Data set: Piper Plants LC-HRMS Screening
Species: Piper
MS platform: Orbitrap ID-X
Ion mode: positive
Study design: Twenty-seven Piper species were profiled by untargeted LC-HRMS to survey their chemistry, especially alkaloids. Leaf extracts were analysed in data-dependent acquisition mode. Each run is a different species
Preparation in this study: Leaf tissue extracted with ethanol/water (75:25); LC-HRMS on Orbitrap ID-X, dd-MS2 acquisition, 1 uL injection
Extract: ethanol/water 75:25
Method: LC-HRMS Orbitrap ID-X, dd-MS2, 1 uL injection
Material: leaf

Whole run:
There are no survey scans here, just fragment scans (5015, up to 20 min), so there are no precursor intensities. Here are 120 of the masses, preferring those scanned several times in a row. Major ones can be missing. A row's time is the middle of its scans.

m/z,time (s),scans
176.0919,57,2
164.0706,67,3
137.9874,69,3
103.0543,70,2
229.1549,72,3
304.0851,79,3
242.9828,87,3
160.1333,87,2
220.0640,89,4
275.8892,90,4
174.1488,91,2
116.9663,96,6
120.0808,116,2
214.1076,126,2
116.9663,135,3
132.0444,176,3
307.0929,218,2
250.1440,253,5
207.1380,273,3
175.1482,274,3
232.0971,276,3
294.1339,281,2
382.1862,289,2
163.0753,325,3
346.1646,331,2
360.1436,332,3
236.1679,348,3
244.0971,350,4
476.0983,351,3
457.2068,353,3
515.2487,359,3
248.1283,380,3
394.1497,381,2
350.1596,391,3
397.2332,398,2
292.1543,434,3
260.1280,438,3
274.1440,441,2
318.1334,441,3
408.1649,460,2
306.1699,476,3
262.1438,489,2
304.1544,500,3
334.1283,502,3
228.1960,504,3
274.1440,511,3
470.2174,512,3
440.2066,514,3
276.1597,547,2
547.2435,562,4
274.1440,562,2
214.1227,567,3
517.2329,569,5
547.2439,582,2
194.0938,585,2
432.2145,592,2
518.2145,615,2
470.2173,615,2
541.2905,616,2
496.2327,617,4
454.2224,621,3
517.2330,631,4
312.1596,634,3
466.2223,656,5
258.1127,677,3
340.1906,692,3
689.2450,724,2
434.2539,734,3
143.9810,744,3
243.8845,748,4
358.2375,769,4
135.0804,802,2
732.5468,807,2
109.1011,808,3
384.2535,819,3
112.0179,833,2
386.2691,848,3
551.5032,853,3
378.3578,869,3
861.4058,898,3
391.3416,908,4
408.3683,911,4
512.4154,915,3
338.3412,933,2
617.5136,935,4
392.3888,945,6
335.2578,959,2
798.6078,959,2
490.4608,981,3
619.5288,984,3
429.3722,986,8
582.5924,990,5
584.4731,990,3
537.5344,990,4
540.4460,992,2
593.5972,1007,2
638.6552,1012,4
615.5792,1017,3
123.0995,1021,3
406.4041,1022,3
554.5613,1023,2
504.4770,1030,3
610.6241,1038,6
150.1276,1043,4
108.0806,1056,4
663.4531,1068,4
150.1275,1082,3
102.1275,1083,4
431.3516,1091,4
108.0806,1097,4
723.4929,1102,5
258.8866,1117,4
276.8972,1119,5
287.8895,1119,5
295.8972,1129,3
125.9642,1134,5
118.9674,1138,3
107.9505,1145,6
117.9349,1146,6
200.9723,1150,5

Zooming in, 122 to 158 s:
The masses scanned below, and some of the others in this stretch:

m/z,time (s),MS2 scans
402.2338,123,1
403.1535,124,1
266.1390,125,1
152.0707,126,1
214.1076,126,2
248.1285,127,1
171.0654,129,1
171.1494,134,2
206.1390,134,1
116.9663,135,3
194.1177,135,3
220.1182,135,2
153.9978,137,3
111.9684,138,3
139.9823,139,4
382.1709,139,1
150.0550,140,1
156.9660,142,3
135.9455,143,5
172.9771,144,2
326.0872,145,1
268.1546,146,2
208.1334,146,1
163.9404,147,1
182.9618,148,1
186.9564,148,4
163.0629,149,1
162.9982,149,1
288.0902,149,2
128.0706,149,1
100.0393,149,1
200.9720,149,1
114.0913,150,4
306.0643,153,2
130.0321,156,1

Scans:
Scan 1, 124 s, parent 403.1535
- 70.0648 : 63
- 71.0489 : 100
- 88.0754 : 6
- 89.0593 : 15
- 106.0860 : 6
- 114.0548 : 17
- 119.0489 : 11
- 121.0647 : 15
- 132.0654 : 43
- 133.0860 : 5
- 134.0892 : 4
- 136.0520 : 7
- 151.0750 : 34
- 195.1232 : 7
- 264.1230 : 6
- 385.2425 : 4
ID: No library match. Formula candidates: C20H24ClN4O3+ 0.35; C17H27N2O7S+ 0.14. Fragments with one fitting formula: 132.0654 C5H10NO3+, 121.0647 C8H9O+, 114.0548 C5H8NO2+, 106.0860 C4H12NO2+, 89.0593 C4H9O2+, 88.0754 C4H10NO+, 71.0489 C4H7O+, 70.0648 C4H8N+. Often a marker: 89.0593 (polyethylene glycol unit), 70.0648 (proline immonium); isomers are possible.

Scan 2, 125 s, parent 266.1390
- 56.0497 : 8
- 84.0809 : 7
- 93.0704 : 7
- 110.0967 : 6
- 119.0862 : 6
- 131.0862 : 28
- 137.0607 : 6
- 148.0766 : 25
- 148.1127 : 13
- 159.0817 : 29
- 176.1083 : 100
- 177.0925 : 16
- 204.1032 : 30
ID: Best ion formula, uncertain: C14H20NO4+. Another ion of the same compound would help confirm this.

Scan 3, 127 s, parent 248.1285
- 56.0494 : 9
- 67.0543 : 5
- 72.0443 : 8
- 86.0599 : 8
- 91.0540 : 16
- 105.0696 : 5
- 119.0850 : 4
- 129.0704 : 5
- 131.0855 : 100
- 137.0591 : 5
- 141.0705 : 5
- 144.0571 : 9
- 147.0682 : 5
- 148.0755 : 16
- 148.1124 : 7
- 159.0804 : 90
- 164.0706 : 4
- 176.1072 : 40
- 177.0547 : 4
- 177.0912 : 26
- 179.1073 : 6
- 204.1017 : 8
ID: Ion C14H18NO3+, likely [M+H]+ of C14H17NO3; structure open. (p = 0.71).
Peak assignments: 204.1017: C12H14NO2+; 179.1073: C11H15O2+; 177.0912: C11H13O2+; 177.0547: C10H9O3+; 176.1072: C11H14NO+; 164.0706: C9H10NO2+; 159.0804: C11H11O+; 148.1124: C10H14N+; 148.0755: C9H10NO+; 141.0705: C11H9+; 137.0591: C8H9O2+; 131.0855: C10H11+; 129.0704: C10H9+; 119.0850: C9H11+; 105.0696: C8H9+; 91.0540: C7H7+; 86.0599: C4H8NO+; 72.0443: C3H6NO+; 67.0543: C5H7+; 56.0494: C3H6N+

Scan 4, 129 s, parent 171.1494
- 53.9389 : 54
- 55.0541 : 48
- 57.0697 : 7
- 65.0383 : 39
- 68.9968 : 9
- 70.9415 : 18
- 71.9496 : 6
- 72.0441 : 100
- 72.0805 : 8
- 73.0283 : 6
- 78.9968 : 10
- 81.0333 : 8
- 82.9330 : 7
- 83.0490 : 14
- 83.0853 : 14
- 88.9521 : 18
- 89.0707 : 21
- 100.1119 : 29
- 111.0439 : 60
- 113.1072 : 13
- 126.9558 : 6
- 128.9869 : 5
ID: Ion C9H19N2O+, likely [M+H]+ of C9H18N2O; structure open. (p = 0.85).
Peak assignments: 113.1072: C6H13N2+; 100.1119: C6H14N+; 89.0707: C3H9N2O+; 83.0853: C6H11+; 83.0490: C5H7O+; 81.0333: C5H5O+; 72.0805: C4H10N+; 72.0441: C3H6NO+; 65.0383: C5H5+; 57.0697: C4H9+; 55.0541: C4H7+
Possible structures for C9H18N2O [M+H]+ (probability): 3-Cyclohexyl-1,1-dimethylurea, CN(C)C(=O)NC1CCCCC1 16%; something else 84%

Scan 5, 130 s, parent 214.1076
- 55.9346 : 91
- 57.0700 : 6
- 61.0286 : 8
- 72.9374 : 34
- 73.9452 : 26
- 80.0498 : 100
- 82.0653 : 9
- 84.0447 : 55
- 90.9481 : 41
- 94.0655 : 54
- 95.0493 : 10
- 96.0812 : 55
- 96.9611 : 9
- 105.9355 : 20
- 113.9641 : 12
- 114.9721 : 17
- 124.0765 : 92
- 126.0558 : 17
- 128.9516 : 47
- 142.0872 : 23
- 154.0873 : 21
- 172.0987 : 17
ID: Composition C10H16NO4+; not identified further. A better scan would help confirm this.

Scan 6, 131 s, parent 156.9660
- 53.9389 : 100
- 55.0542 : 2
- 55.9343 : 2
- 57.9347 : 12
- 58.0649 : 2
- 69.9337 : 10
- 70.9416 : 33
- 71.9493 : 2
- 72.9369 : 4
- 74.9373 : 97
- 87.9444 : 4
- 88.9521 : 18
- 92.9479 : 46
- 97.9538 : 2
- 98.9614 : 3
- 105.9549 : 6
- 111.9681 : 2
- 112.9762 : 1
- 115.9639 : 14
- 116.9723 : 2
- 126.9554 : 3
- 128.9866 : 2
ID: Reads as inorganic or metal-containing ion. (p = 0.80)

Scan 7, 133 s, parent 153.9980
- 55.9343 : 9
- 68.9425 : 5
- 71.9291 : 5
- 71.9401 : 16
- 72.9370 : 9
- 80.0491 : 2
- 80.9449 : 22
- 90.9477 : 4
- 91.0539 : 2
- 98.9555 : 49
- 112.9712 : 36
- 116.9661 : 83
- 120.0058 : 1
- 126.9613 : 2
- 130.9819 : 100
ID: Reads as inorganic or metal-containing ion. (p = 0.80)

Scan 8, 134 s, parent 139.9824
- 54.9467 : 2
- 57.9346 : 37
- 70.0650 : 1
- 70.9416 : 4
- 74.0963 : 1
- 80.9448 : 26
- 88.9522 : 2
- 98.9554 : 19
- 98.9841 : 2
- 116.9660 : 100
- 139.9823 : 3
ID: Reads as inorganic or metal-containing ion. (p = 0.80)

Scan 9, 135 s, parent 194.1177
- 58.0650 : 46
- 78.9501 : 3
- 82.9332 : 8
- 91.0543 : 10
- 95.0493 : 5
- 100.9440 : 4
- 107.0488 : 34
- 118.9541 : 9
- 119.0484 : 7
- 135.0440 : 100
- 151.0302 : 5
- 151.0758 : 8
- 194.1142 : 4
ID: Tentatively (4-carboxyphenyl)methyl-trimethylazanium, C[N+](C)(C)Cc1ccc(C(=O)O)cc1 or a related isomer (C11H16NO2, [M]+). (p = 0.52).
Peak assignments: 151.0758: C9H11O2+; 135.0440: C8H7O2+; 119.0484: C8H7O+; 107.0488: C7H7O+; 95.0493: C6H7O+; 91.0543: C7H7+; 58.0650: C3H8N+
Possible structures for C11H16NO2 [M]+ (probability): (4-carboxyphenyl)methyl-trimethylazanium, C[N+](C)(C)Cc1ccc(C(=O)O)cc1 34%; (3-carboxyphenyl)methyl-trimethylazanium, C[N+](C)(C)Cc1cccc(C(=O)O)c1 6%; something else 60%

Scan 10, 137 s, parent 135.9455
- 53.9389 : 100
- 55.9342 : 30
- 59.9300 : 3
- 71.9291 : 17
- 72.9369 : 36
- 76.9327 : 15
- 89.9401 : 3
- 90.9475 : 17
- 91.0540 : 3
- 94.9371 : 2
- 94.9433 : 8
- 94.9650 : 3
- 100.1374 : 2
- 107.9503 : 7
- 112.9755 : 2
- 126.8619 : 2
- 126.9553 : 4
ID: Reads as inorganic or metal-containing ion. (p = 0.80)

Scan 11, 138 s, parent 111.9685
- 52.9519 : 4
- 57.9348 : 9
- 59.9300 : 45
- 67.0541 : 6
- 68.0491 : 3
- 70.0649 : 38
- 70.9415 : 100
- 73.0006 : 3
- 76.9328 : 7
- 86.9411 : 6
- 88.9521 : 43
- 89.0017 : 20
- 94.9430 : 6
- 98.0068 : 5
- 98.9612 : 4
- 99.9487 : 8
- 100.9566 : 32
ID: Reads as inorganic or metal-containing ion. (p = 0.80)

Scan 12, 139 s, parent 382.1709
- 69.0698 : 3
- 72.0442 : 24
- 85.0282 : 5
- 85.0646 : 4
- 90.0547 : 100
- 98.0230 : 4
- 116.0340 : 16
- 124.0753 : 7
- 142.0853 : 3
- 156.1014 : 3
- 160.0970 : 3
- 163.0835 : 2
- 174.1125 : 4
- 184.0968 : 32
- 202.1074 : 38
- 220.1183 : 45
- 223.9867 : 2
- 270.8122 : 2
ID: Composition C15H28NO10+; not identified further. (p = 1.00). Class: Fatty Acyls.
Peak assignments: 220.1183: C9H18NO5+; 202.1074: C9H16NO4+; 184.0968: C9H14NO3+; 124.0753: C7H10NO+; 116.0340: C4H6NO3+; 98.0230: C4H4NO2+; 90.0547: C3H8NO2+; 85.0646: C5H9O+; 85.0282: C4H5O2+; 72.0442: C3H6NO+

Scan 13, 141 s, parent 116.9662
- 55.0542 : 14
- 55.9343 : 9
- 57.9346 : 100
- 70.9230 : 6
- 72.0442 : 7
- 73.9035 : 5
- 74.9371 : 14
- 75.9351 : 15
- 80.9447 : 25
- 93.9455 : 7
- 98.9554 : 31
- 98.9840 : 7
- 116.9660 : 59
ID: Reads as inorganic or metal-containing ion. (p = 0.80)

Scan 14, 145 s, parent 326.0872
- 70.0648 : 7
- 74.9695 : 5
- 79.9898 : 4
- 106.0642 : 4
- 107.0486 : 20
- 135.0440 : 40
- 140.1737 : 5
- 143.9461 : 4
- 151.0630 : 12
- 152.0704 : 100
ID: Best ion formula, uncertain: C14H16NO8+. (p = 0.79).
Peak assignments: 152.0704: C8H10NO2+; 151.0630: C8H9NO2+•; 135.0440: C8H7O2+; 107.0486: C7H7O+; 106.0642: C7H8N+; 70.0648: C4H8N+

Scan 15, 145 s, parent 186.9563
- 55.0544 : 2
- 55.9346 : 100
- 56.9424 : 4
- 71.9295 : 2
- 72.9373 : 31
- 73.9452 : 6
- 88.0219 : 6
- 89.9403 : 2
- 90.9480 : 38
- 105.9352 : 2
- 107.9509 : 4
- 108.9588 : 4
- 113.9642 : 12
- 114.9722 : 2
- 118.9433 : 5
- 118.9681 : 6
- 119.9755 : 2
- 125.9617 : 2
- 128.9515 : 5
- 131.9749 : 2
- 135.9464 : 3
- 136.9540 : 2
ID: Reads as inorganic or metal-containing ion. (p = 0.80)

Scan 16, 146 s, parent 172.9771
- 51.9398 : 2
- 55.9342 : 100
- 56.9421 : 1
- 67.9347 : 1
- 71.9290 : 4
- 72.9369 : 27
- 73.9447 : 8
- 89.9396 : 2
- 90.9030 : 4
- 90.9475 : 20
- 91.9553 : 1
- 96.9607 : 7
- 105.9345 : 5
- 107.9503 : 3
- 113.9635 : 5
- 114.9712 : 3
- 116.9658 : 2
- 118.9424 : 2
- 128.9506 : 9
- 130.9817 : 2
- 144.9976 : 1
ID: Reads as inorganic or metal-containing ion. (p = 0.80)

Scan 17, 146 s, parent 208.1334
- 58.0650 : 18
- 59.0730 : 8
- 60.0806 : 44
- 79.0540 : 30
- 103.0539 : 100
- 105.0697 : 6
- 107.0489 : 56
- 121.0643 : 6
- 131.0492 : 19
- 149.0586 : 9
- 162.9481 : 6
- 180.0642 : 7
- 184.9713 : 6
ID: [M+H]+, C12H17NO2, C[N+](C)(C)C(Cc1ccccc1)C(=O)[O-], Phenylalanine betaine [level 2]. Class: Organic acids and derivatives > Carboxylic acids and derivatives.
Peak assignments: 131.0492: C9H7O+; 107.0489: C7H7O+; 103.0539: C8H7+; 79.0540: C6H7+ (piece *c1ccccc1); 60.0806: C3H10N+ protonated trimethylamine; 58.0650: C3H8N+

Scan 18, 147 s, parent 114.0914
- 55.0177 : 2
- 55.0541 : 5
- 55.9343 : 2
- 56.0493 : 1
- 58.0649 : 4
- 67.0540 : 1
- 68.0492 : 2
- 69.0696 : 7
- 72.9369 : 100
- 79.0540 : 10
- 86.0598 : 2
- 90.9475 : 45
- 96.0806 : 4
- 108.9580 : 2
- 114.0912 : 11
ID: Best ion formula, uncertain: C6H12NO+. Some main peaks are unassigned, so the spectrum may be mixed.

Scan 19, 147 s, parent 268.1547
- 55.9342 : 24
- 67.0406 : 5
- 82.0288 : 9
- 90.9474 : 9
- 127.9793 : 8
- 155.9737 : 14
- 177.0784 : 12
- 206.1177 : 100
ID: Best ion formula, uncertain: C14H22NO4+. (p = 0.52).
Peak assignments: 206.1177: C12H16NO2+; 177.0784: C10H11NO2+•; 82.0288: C4H4NO+
Possible structures for C14H21NO4 [M+H]+ (probability): 4-[4-[bis(2-hydroxyethyl)amino]phenyl]butanoic acid, O=C(O)CCCc1ccc(N(CCO)CCO)cc1 12%; something else 88%

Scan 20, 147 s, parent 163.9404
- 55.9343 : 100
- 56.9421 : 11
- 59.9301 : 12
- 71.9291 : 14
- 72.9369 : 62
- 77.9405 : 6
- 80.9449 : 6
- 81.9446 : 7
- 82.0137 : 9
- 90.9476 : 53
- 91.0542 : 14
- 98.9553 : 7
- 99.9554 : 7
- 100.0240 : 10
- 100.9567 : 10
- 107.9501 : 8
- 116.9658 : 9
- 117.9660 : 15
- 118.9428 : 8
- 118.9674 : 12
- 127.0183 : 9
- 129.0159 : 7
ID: Reads as inorganic or metal-containing ion. (p = 0.80)

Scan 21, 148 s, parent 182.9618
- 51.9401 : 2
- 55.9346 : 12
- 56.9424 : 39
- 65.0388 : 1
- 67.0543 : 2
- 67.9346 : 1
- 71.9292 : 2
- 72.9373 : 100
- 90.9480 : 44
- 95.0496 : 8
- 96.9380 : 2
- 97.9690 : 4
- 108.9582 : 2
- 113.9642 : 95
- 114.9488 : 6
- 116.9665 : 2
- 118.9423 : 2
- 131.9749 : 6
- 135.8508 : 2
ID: Reads as inorganic or metal-containing ion. (p = 0.80)

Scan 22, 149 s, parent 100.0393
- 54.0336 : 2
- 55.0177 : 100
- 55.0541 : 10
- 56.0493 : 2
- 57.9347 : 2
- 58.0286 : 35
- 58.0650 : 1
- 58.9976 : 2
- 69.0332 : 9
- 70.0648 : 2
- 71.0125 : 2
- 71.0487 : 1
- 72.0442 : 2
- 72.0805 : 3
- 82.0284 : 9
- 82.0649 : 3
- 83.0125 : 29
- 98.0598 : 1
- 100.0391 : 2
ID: Ion C4H6NO2+, likely [M+H]+ of C4H5NO2; structure open. (p = 0.96).
Peak assignments: 100.0391: C4H6NO2+ (precursor); 83.0125: C4H3O2+; 82.0284: C4H4NO+; 58.0286: C2H4NO+; 55.0177: C3H3O+
Possible structures for C4H5NO2 [M+H]+ (probability): Succinimide, O=C1CCC(=O)N1 7%; 5-iminooxolan-2-one, N=C1CCC(=O)O1 7%; tetramic acid, O=C1CC(O)=CN1 6%; 2-methyl-3-oxoprop-2-enamide, CC(=C=O)C(N)=O 3%; something else 77%

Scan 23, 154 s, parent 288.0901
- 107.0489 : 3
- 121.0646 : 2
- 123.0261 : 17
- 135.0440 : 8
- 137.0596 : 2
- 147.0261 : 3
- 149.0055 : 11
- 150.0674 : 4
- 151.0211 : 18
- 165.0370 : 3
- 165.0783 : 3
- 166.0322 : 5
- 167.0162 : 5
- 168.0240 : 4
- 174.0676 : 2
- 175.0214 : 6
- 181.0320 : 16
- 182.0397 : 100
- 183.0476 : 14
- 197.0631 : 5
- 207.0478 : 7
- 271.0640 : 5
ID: Composition C12H18NO5S+; not identified further. (p = 0.91). Class: Phenols.
Peak assignments: 271.0640: C12H15O5S+; 207.0478: C11H11O2S+; 197.0631: C10H13O2S+; 183.0476: C9H11O2S+; 182.0397: C9H10O2S+•; 181.0320: C9H9O2S+; 175.0214: C10H7OS+; 167.0162: C8H7O2S+; 166.0322: C8H8NOS+; 151.0211: C8H7OS+; 149.0055: C8H5OS+; 135.0440: C8H7O2+; 123.0261: C7H7S+

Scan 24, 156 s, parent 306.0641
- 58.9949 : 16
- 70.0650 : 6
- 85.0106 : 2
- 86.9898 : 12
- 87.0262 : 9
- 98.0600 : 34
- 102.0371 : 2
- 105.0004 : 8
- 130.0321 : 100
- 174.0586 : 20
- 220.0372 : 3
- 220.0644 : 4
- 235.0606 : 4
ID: Ion C11H16NO7S+; neutral C11H15NO7S, RDBE 5; structure open.
Peak assignments: 220.0644: C8H14NO4S+; 174.0586: C7H12NO2S+; 130.0321: C5H8NOS+; 105.0004: C3H5O2S+; 98.0600: C5H8NO+; 87.0262: C4H7S+; 86.9898: C3H3OS+; 70.0650: C4H8N+; 58.9949: C2H3S+

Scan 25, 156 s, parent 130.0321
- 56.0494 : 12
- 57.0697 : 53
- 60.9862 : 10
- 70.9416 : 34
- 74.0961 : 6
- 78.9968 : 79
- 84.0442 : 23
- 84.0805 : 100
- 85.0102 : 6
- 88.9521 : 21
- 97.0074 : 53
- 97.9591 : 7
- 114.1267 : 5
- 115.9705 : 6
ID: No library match. No confident formula. Fragments with one fitting formula: 84.0442 C4H6NO+, 56.0494 C3H6N+. Often a marker: 84.0442 (glutamate or glutamine fragment); isomers are possible.

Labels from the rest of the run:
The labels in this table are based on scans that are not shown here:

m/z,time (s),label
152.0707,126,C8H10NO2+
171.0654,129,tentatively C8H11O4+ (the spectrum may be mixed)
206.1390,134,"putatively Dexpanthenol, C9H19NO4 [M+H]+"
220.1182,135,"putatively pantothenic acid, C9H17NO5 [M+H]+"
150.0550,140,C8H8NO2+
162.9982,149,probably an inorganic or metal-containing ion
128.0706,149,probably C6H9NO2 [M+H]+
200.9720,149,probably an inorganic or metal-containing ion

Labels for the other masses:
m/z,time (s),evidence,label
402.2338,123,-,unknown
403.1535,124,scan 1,unknown
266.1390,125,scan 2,tentatively C14H20NO4+
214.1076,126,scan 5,probably C10H16NO4+
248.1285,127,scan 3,probably C14H17NO3 [M+H]+
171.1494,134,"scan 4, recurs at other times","probably C9H18N2O [M+H]+ (perhaps background, or a peak's tail)"
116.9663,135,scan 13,probably an inorganic or metal-containing ion
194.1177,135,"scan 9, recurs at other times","tentatively (4-carboxyphenyl)methyl-trimethylazanium or an isomer, C11H16NO2 [M]+, usually a lab contaminant (perhaps background, or a peak's tail)"
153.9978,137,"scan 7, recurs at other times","probably an inorganic or metal-containing ion (perhaps background, or a peak's tail)"
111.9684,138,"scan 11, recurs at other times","probably an inorganic or metal-containing ion (perhaps background, or a peak's tail)"
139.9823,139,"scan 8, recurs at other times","probably an inorganic or metal-containing ion (perhaps background, or a peak's tail)"
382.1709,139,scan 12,C15H28NO10+
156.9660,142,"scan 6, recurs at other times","probably an inorganic or metal-containing ion (perhaps background, or a peak's tail)"
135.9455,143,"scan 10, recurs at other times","probably an inorganic or metal-containing ion (perhaps background, or a peak's tail)"
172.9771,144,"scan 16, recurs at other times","probably an inorganic or metal-containing ion (perhaps background, or a peak's tail)"
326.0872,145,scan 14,tentatively C14H16NO8+
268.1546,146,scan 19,tentatively C14H22NO4+
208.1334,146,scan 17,"putatively Phenylalanine betaine, C12H17NO2 [M+H]+"
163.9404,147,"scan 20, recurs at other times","probably an inorganic or metal-containing ion (perhaps background, or a peak's tail)"
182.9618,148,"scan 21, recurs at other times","probably an inorganic or metal-containing ion (perhaps background, or a peak's tail)"
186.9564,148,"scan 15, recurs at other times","probably an inorganic or metal-containing ion (perhaps background, or a peak's tail)"
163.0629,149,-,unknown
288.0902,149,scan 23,C12H18NO5S+
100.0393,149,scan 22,probably C4H5NO2 [M+H]+
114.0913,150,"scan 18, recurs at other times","tentatively C6H12NO+ (the spectrum may be mixed) (perhaps background, or a peak's tail)"
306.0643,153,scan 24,C11H16NO7S+
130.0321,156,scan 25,unknown